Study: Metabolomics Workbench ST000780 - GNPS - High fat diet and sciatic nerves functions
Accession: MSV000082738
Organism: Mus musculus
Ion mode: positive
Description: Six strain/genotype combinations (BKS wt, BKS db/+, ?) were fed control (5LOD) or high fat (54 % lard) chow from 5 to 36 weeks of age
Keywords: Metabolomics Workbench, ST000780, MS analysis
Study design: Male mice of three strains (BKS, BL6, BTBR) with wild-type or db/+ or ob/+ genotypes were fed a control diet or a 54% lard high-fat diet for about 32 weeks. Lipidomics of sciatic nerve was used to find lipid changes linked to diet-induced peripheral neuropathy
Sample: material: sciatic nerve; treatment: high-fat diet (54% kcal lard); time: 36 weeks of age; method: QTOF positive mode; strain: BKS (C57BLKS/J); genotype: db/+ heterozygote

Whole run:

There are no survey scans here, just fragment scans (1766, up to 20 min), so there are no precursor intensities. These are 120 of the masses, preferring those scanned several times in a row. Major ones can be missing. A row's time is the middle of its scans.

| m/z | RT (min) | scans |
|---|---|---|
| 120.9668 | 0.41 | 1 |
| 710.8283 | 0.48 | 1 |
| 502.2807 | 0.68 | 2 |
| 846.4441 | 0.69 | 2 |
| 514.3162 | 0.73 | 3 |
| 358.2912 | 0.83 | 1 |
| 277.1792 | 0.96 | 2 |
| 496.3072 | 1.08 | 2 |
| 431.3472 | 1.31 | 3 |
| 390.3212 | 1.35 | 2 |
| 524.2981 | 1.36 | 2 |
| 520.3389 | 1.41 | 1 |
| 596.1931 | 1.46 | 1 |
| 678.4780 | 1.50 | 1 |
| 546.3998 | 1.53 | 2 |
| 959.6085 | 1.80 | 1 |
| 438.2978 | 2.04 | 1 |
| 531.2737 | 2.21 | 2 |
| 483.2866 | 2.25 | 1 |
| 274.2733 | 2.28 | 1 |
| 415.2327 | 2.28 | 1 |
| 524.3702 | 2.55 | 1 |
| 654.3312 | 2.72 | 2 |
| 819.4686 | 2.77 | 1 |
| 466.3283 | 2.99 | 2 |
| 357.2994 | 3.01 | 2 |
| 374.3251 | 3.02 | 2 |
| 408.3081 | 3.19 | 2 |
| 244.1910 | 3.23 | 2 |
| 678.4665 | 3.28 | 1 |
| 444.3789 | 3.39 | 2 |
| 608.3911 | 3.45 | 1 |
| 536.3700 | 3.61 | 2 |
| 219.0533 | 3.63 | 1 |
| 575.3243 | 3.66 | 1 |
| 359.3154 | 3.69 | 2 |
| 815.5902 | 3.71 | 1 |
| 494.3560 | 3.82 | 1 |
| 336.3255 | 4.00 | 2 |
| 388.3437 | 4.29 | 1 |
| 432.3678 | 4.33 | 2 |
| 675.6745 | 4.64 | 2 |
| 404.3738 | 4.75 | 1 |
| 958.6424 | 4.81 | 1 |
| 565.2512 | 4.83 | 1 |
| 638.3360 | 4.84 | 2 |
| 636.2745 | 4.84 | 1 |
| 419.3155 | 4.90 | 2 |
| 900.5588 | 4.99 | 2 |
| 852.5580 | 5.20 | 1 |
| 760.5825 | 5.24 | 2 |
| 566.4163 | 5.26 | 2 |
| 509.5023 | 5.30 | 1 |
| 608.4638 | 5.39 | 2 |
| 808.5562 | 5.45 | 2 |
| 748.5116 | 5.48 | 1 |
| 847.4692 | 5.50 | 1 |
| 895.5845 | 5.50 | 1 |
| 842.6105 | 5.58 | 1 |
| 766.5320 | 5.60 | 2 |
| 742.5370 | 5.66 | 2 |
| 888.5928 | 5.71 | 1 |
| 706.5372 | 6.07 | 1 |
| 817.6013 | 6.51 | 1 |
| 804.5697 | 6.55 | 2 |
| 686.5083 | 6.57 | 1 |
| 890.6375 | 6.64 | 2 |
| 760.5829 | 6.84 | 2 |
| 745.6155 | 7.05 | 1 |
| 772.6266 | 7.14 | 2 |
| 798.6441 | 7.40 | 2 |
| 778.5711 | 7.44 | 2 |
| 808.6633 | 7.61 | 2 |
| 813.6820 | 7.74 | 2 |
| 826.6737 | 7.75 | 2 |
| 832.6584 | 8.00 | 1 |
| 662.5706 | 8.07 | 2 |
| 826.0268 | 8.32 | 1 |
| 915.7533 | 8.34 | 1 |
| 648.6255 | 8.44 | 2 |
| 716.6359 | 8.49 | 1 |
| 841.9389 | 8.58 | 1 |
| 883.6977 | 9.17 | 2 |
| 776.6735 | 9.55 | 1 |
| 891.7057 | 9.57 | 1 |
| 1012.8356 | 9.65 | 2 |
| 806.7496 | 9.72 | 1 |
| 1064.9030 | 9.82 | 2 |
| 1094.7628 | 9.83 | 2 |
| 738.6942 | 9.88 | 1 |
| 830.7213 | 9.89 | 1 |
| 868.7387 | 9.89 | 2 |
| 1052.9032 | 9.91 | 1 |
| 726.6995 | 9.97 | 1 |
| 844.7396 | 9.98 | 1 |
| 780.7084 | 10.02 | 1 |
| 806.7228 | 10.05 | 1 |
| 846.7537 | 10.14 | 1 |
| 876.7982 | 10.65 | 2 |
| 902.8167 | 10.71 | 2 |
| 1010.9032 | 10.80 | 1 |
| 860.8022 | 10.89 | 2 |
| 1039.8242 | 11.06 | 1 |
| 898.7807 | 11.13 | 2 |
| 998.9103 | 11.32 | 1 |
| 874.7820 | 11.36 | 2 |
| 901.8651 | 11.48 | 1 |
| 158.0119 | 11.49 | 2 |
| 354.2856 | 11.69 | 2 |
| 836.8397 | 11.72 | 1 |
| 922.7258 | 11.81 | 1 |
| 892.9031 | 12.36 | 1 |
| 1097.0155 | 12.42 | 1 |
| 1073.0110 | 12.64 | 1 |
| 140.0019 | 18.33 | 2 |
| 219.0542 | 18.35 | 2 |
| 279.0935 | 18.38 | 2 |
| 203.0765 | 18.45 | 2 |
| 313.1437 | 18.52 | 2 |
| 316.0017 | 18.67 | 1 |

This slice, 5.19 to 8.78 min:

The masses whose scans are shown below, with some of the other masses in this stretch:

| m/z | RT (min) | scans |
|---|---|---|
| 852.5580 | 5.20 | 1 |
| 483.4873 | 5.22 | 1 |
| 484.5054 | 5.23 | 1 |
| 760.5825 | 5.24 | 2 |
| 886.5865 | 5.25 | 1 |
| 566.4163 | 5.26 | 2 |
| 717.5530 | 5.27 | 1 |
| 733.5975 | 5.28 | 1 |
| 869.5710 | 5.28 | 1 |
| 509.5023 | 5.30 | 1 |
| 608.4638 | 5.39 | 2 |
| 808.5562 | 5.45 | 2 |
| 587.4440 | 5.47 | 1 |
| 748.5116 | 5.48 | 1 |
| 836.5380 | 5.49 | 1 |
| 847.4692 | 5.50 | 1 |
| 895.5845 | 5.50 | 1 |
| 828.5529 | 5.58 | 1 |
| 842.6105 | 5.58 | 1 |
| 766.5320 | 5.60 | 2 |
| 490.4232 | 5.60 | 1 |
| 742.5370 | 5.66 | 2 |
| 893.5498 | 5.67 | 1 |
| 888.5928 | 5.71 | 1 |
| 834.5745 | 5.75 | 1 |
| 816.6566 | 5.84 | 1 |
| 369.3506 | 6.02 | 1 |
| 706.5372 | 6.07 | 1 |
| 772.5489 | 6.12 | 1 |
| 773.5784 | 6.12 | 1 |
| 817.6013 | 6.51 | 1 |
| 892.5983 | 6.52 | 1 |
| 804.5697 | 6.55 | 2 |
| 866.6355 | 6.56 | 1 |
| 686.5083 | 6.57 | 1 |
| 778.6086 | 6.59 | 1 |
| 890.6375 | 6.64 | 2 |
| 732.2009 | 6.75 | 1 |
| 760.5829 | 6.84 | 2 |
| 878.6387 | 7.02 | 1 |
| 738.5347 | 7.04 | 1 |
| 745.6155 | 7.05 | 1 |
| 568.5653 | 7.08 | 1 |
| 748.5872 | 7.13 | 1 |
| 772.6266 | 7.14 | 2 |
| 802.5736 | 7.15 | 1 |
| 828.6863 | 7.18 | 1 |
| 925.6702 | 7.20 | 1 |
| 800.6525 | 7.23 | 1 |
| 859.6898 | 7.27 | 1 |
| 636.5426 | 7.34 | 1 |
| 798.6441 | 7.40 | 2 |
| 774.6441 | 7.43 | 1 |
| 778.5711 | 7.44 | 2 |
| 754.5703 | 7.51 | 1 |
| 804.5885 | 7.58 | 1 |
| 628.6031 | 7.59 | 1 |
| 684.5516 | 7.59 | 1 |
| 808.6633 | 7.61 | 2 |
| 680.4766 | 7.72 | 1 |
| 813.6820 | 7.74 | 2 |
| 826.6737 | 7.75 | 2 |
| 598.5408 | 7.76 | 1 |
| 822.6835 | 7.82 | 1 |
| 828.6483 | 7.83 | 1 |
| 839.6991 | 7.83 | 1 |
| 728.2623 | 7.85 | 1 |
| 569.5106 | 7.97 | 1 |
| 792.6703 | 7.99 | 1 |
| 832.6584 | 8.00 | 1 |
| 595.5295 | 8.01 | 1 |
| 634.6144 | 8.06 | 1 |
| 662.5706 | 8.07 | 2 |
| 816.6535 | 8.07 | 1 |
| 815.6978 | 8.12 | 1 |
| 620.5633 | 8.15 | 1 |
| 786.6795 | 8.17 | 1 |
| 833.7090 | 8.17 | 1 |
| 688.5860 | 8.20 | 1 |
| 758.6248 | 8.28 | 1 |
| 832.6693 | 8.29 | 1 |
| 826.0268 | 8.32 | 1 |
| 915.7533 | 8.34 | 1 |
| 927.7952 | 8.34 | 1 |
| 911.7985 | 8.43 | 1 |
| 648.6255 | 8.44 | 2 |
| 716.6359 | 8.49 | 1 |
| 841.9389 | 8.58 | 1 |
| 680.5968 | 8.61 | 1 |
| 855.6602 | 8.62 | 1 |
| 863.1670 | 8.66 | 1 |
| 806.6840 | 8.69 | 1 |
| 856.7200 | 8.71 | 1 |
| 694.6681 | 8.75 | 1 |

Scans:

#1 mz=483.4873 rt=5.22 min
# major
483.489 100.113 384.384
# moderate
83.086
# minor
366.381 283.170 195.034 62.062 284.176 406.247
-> Tentative composition C30H63N2O2+.
Peaks:
  83.086 = C6H11+
  100.113 = C6H14N+
  384.384 = C24H50NO2+
  483.489 = precursor

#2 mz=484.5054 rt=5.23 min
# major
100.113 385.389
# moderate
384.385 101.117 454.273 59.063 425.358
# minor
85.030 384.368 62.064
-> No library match. Tentative formulas, best first: C31H66NO2+, score 0.50. If right, neutral C31H65NO2, [M+H]+. Assuming C31H66NO2+: peaks explained: 384.385 C24H50NO2+, 100.113 C6H14N+.

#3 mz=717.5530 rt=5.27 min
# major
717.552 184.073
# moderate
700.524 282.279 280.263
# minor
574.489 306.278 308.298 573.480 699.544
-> Tentative composition C39H78N2O7P+.
Peaks:
  184.073 = C5H15NO4P+
  280.263 = C18H34NO+
  282.279 = C18H36NO+
  306.278 = C20H36NO+
  700.524 = C39H75NO7P+
  717.552 = precursor

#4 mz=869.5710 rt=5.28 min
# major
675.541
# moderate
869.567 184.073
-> Tentative composition C46H81N2O13+.
Possible structures for C46H80N2O13 [M+H]+ (probability):
  Tilmicosin, CCC1OC(=O)CC(O)C(C)C(OC2OC(C)C(O)C(N(C)C)C2O)C(CCN2CC(C)CC(C)C2)CC(C)C(=O)C=CC(C)=CC1COC1OC(C)C(O)C(OC)C1OC, p=0.32
  not listed, p=0.68

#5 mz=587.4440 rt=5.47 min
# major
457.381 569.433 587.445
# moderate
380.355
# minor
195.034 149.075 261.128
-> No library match. Tentative formulas, best first: C32H63N2O5S+, score 0.17. Mass differences fit H2O to 569.433.

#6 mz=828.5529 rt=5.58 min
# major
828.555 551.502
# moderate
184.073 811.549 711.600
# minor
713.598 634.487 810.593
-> Tentative composition C41H83NO13P+.
Peaks:
  184.073 = C5H15NO4P+
  551.502 = C35H67O4+
  828.555 = precursor

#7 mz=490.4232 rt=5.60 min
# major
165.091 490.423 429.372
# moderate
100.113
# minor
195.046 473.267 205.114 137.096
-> Ion C31H56NO3+, likely [M+H]+ of C31H55NO3; structure open. Likely class: Prenol lipids.
Peaks:
  100.113 = C6H14N+
  165.091 = C10H13O2+
  429.372 = C29H49O2+
  490.423 = precursor

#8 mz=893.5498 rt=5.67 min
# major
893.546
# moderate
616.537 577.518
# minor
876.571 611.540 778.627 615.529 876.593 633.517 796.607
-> Likely the lipid PI O-38:5 (C47H83O12P, [M+Na]+). This ion alone may not settle the call.

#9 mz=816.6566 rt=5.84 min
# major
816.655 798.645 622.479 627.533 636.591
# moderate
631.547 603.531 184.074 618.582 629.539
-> Ion C46H90NO10+, likely [M+H]+ of C46H89NO10; structure open.
Peaks:
  618.582 = C40H76NO3+
  631.547 = C37H75O7+
  636.591 = C40H78NO4+
  798.645 = C46H88NO9+
  816.655 = precursor

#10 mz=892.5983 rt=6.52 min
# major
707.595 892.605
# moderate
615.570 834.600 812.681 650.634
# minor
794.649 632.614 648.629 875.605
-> Composition C50H87NO10P+; not identified further.

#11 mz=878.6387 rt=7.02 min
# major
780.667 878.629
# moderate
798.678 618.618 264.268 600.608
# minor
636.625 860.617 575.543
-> Ion C47H92NO11S+, likely [M+H]+ of C47H91NO11S; structure open. Likely class: Sphingolipids.
Peaks:
  264.268 = C18H34N+
  600.608 = C41H78NO+
  618.618 = C41H80NO2+
  780.667 = C47H90NO7+
  798.678 = C47H92NO8+

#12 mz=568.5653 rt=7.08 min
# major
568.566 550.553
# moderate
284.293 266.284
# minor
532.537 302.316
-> Composition C36H74NO3+; not identified further. Likely class: Sphingolipids.
Peaks:
  266.284 = C18H36N+
  284.293 = C18H38NO+
  550.553 = C36H72NO2+
  568.566 = precursor

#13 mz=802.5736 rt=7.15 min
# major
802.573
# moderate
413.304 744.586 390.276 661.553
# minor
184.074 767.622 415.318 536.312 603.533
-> Composition C47H81NO7P+; not identified further. Likely class: Glycerophospholipids.
Peaks:
  184.074 = C5H15NO4P+
  390.276 = C20H41NO4P+
  536.312 = C29H47NO6P+
  603.533 = C39H71O4+
  802.573 = precursor

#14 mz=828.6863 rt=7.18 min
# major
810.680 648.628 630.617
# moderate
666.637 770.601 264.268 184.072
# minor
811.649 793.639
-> Composition C48H94NO9+; not identified further.
Peaks:
  264.268 = C18H34N+
  630.617 = C42H80NO2+
  648.628 = C42H82NO3+
  666.637 = C42H84NO4+
  810.680 = C48H92NO8+

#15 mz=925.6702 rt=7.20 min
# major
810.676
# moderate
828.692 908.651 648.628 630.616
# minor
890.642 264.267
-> Ion C48H97N2O12S+, likely [M+NH4]+ of C48H93NO12S; structure open. Likely class: Sphingolipids.
Peaks:
  630.616 = C42H80NO2+
  648.628 = C42H82NO3+
  828.692 = C48H94NO9+
  890.642 = C48H92NO11S+
  908.651 = C48H94NO12S+

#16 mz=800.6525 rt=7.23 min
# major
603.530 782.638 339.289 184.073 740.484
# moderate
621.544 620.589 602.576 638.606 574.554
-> Lipid: PC O-38:2 (C46H90NO7P, [M+H]+).
Peaks:
  184.073 = C5H15NO4P+
  339.289 = C21H39O3+
  574.554 = C38H72NO2+
  638.606 = C40H80NO4+
  782.638 = C46H89NO6P+

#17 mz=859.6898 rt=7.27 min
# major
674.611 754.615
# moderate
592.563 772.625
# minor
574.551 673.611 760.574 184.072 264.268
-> Likely the lipid PC 40:2 (C48H92NO8P, [M+NH4]+).
Peaks:
  674.611 = C43H80NO4+
  772.625 = C44H87NO7P+

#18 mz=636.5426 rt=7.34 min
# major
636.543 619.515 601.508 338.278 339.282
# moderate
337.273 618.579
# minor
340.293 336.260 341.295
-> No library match. No confident formula. Mass differences fit NH3 to 619.515, H2O + NH3 to 601.508.

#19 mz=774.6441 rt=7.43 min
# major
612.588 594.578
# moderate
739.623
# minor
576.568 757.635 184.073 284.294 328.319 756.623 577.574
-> Composition C44H88NO9+; not identified further. Likely class: Sphingolipids.
Peaks:
  284.294 = C18H38NO+
  576.568 = C38H74NO2+
  594.578 = C38H76NO3+
  612.588 = C38H78NO4+

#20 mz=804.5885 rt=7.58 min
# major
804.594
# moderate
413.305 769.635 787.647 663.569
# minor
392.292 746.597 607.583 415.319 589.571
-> Composition C47H83NO7P+; not identified further. Likely class: Glycerophospholipids.
Peaks:
  415.319 = C27H43O3+
  607.583 = C43H75O+
  804.594 = precursor

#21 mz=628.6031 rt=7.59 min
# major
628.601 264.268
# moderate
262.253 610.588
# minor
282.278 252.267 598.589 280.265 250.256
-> Cer 42:3;O2, C42H79NO3, [M+H-H2O]+; ceramide by its class-specific fragments.
Peaks:
  252.267 = C17H34N+
  262.253 = C18H32N+
  264.268 = C18H34N+
  280.265 = C18H34NO+
  282.278 = C18H36NO+
  598.589 = C41H76NO+
  628.601 = precursor

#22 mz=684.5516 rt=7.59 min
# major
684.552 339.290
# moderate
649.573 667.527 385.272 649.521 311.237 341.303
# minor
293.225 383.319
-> diacylglycerol; DG 18:1_22:6; C43H70O5; [M+NH4]+.
Peaks:
  293.225 = C22H29+
  311.237 = C22H31O+
  339.290 = C21H39O3+
  341.303 = C21H41O3+
  385.272 = C25H37O3+
  649.521 = C43H69O4+
  667.527 = C43H71O5+
  684.552 = precursor

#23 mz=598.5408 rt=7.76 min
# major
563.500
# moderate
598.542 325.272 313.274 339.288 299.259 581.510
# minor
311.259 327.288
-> diacylglycerol; DG 33:1; C36H68O5; [M+NH4]+.
Peaks:
  299.259 = C18H35O3+
  311.259 = C19H35O3+
  313.274 = C19H37O3+
  325.272 = C20H37O3+
  327.288 = C20H39O3+
  339.288 = C21H39O3+
  563.500 = C36H67O4+
  598.542 = precursor

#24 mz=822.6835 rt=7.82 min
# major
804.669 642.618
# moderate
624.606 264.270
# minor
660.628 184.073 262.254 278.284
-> Ion C49H92NO8+, likely [M+H]+ of C49H91NO8; structure open. Likely class: Sphingolipids.
Peaks:
  262.254 = C18H32N+
  264.270 = C18H34N+
  624.606 = C43H78NO+
  642.618 = C43H80NO2+
  660.628 = C43H82NO3+
  804.669 = C49H90NO7+

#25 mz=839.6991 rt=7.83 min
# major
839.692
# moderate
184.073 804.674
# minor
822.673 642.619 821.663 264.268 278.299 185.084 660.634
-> sphingomyelin; SM 44:3;O2; C49H95N2O6P; [M+H]+. Sum composition; the individual chains are not resolved.
Peaks:
  184.073 = C5H15NO4P+
  264.268 = C18H34N+
  642.619 = C43H80NO2+
  822.673 = C49H93NO6P+
  839.692 = precursor

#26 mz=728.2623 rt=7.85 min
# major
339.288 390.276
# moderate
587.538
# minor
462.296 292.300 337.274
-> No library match. Tentative formulas, best first: C29H46NO20+, score 0.15.

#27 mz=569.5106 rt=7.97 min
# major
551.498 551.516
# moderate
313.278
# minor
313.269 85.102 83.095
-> Composition C35H69O5+; not identified further. This scan alone may not settle the call.

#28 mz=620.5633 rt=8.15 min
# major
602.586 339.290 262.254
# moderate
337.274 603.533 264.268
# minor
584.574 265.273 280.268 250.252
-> Composition C39H74NO4+; not identified further.
Peaks:
  250.252 = C17H32N+
  262.254 = C18H32N+
  264.268 = C18H34N+
  337.274 = C21H37O3+
  339.290 = C21H39O3+
  603.533 = C39H71O4+

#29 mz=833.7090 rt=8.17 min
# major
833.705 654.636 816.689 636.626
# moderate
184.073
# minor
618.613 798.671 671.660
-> Tentative composition C47H98N2O7P+. This ion alone may not settle the call.
Peaks:
  184.073 = C5H15NO4P+
  798.671 = C47H93NO6P+
  816.689 = C47H95NO7P+
  833.705 = precursor

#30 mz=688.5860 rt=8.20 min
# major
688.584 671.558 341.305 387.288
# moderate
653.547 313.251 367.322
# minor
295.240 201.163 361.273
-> DG 18:0_22:5, C43H74O5, [M+NH4]+; diacylglycerol by its class-specific fragments.
Peaks:
  201.163 = C15H21+
  295.240 = C22H31+
  313.251 = C22H33O+
  341.305 = C21H41O3+
  361.273 = C23H37O3+
  367.322 = C23H43O3+
  387.288 = C25H39O3+
  653.547 = C43H73O4+
  671.558 = C43H75O5+
  688.584 = precursor

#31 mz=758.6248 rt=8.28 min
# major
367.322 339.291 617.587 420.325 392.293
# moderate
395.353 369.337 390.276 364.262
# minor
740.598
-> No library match. Tentative formulas, best first: C47H84NO6+, score 0.37.

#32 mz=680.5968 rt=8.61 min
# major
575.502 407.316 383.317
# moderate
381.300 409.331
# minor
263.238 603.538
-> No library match. Tentative formulas, best first: C45H78NO3+, score 0.45.

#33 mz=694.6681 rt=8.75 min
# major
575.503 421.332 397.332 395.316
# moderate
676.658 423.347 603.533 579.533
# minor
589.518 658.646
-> Tentative composition C44H88NO4+. This scan alone may not settle the call.

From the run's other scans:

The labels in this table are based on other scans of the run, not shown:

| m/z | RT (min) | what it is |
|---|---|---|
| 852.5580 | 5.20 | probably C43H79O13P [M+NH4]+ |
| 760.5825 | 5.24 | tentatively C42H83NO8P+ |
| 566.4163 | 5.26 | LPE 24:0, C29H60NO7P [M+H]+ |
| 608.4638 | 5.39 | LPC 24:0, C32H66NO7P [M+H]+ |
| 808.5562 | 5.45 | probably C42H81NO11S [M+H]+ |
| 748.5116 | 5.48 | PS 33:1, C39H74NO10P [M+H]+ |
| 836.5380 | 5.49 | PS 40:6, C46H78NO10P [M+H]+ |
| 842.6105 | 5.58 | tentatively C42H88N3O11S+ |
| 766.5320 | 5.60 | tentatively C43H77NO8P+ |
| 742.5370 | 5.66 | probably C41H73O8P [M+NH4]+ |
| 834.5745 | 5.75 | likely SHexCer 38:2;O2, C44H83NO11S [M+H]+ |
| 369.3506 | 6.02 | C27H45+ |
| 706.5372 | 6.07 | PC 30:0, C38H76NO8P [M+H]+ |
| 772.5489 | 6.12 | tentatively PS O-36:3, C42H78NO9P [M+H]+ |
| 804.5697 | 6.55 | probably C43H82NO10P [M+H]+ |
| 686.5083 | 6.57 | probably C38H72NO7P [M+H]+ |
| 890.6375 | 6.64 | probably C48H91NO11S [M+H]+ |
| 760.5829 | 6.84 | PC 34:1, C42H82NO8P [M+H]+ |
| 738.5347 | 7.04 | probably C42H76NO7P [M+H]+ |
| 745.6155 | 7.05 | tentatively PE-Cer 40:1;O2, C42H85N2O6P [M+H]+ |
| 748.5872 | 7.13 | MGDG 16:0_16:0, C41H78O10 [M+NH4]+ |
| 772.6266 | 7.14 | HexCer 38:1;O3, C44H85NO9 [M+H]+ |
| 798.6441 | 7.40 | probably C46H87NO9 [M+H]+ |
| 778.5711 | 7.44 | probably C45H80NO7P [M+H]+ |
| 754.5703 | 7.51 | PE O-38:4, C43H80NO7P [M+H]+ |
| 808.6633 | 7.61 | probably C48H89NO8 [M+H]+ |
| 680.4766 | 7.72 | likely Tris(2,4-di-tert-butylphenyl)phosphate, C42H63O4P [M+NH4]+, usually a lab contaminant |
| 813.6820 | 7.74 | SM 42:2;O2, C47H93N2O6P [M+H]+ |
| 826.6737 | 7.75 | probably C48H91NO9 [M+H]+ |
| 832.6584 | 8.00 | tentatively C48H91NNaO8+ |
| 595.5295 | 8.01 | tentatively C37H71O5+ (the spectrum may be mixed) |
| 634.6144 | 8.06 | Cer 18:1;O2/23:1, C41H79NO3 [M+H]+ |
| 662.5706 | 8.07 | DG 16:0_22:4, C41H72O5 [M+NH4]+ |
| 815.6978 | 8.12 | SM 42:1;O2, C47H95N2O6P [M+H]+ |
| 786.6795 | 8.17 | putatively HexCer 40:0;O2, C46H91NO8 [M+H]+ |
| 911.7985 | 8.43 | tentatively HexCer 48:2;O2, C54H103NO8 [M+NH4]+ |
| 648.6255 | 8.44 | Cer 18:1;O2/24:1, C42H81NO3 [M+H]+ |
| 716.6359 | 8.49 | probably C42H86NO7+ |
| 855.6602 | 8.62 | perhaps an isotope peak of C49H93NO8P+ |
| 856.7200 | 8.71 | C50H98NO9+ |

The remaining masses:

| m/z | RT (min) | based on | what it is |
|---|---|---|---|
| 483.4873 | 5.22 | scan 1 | tentatively C30H63N2O2+ |
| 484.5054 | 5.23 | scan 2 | unlabelled |
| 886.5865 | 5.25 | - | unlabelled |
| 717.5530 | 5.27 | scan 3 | tentatively C39H78N2O7P+ |
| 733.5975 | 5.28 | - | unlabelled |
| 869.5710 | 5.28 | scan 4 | tentatively C46H81N2O13+ |
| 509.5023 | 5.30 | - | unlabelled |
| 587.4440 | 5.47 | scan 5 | unlabelled |
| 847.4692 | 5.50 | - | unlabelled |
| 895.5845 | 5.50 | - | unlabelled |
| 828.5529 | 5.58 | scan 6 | tentatively C41H83NO13P+ |
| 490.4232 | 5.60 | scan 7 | probably C31H55NO3 [M+H]+ |
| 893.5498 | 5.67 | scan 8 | likely PI O-38:5, C47H83O12P [M+Na]+ |
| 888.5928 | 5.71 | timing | probably [M+NH4]+ of the molecule that gives 893.5498 (likely PI O-38:5) |
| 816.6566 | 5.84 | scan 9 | probably C46H89NO10 [M+H]+ |
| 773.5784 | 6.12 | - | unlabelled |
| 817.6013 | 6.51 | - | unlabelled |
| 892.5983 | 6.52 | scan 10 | probably C50H87NO10P+ |
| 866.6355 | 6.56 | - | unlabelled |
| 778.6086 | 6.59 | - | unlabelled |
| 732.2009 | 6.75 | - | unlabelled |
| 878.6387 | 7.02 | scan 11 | probably C47H91NO11S [M+H]+ |
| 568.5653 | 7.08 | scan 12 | C36H74NO3+ |
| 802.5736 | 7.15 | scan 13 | C47H81NO7P+ |
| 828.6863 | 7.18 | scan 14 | C48H94NO9+ |
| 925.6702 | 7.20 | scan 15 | probably C48H93NO12S [M+NH4]+ |
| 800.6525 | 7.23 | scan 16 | PC O-38:2, C46H90NO7P [M+H]+ |
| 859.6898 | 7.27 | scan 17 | likely PC 40:2, C48H92NO8P [M+NH4]+ |
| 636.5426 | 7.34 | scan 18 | unlabelled |
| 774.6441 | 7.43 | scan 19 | C44H88NO9+ |
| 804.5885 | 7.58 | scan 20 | C47H83NO7P+ |
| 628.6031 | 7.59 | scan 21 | Cer 42:3;O2, C42H79NO3 [M+H-H2O]+ |
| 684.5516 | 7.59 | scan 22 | DG 18:1_22:6, C43H70O5 [M+NH4]+ |
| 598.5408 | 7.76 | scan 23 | DG 33:1, C36H68O5 [M+NH4]+ |
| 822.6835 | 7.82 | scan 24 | probably C49H91NO8 [M+H]+ |
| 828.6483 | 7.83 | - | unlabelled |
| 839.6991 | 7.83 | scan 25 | SM 44:3;O2, C49H95N2O6P [M+H]+ |
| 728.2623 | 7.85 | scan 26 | unlabelled |
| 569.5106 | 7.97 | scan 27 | probably C35H69O5+ |
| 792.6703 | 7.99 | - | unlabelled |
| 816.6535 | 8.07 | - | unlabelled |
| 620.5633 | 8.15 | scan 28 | C39H74NO4+ |
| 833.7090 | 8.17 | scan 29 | tentatively C47H98N2O7P+ |
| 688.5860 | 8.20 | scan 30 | DG 18:0_22:5, C43H74O5 [M+NH4]+ |
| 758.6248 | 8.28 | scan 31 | unlabelled |
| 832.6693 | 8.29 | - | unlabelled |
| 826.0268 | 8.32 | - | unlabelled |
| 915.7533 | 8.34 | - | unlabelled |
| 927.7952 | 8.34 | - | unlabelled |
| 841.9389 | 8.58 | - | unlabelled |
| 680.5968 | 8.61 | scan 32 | unlabelled |
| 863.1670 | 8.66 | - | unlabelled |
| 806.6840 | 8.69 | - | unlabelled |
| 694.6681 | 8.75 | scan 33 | tentatively C44H88NO4+ |

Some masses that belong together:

- At 5.67 min, 2 masses probably come from one molecule, likely PI O-38:5 (C47H83O12P): 893.5498 [M+Na]+ and 888.5928 [M+NH4]+.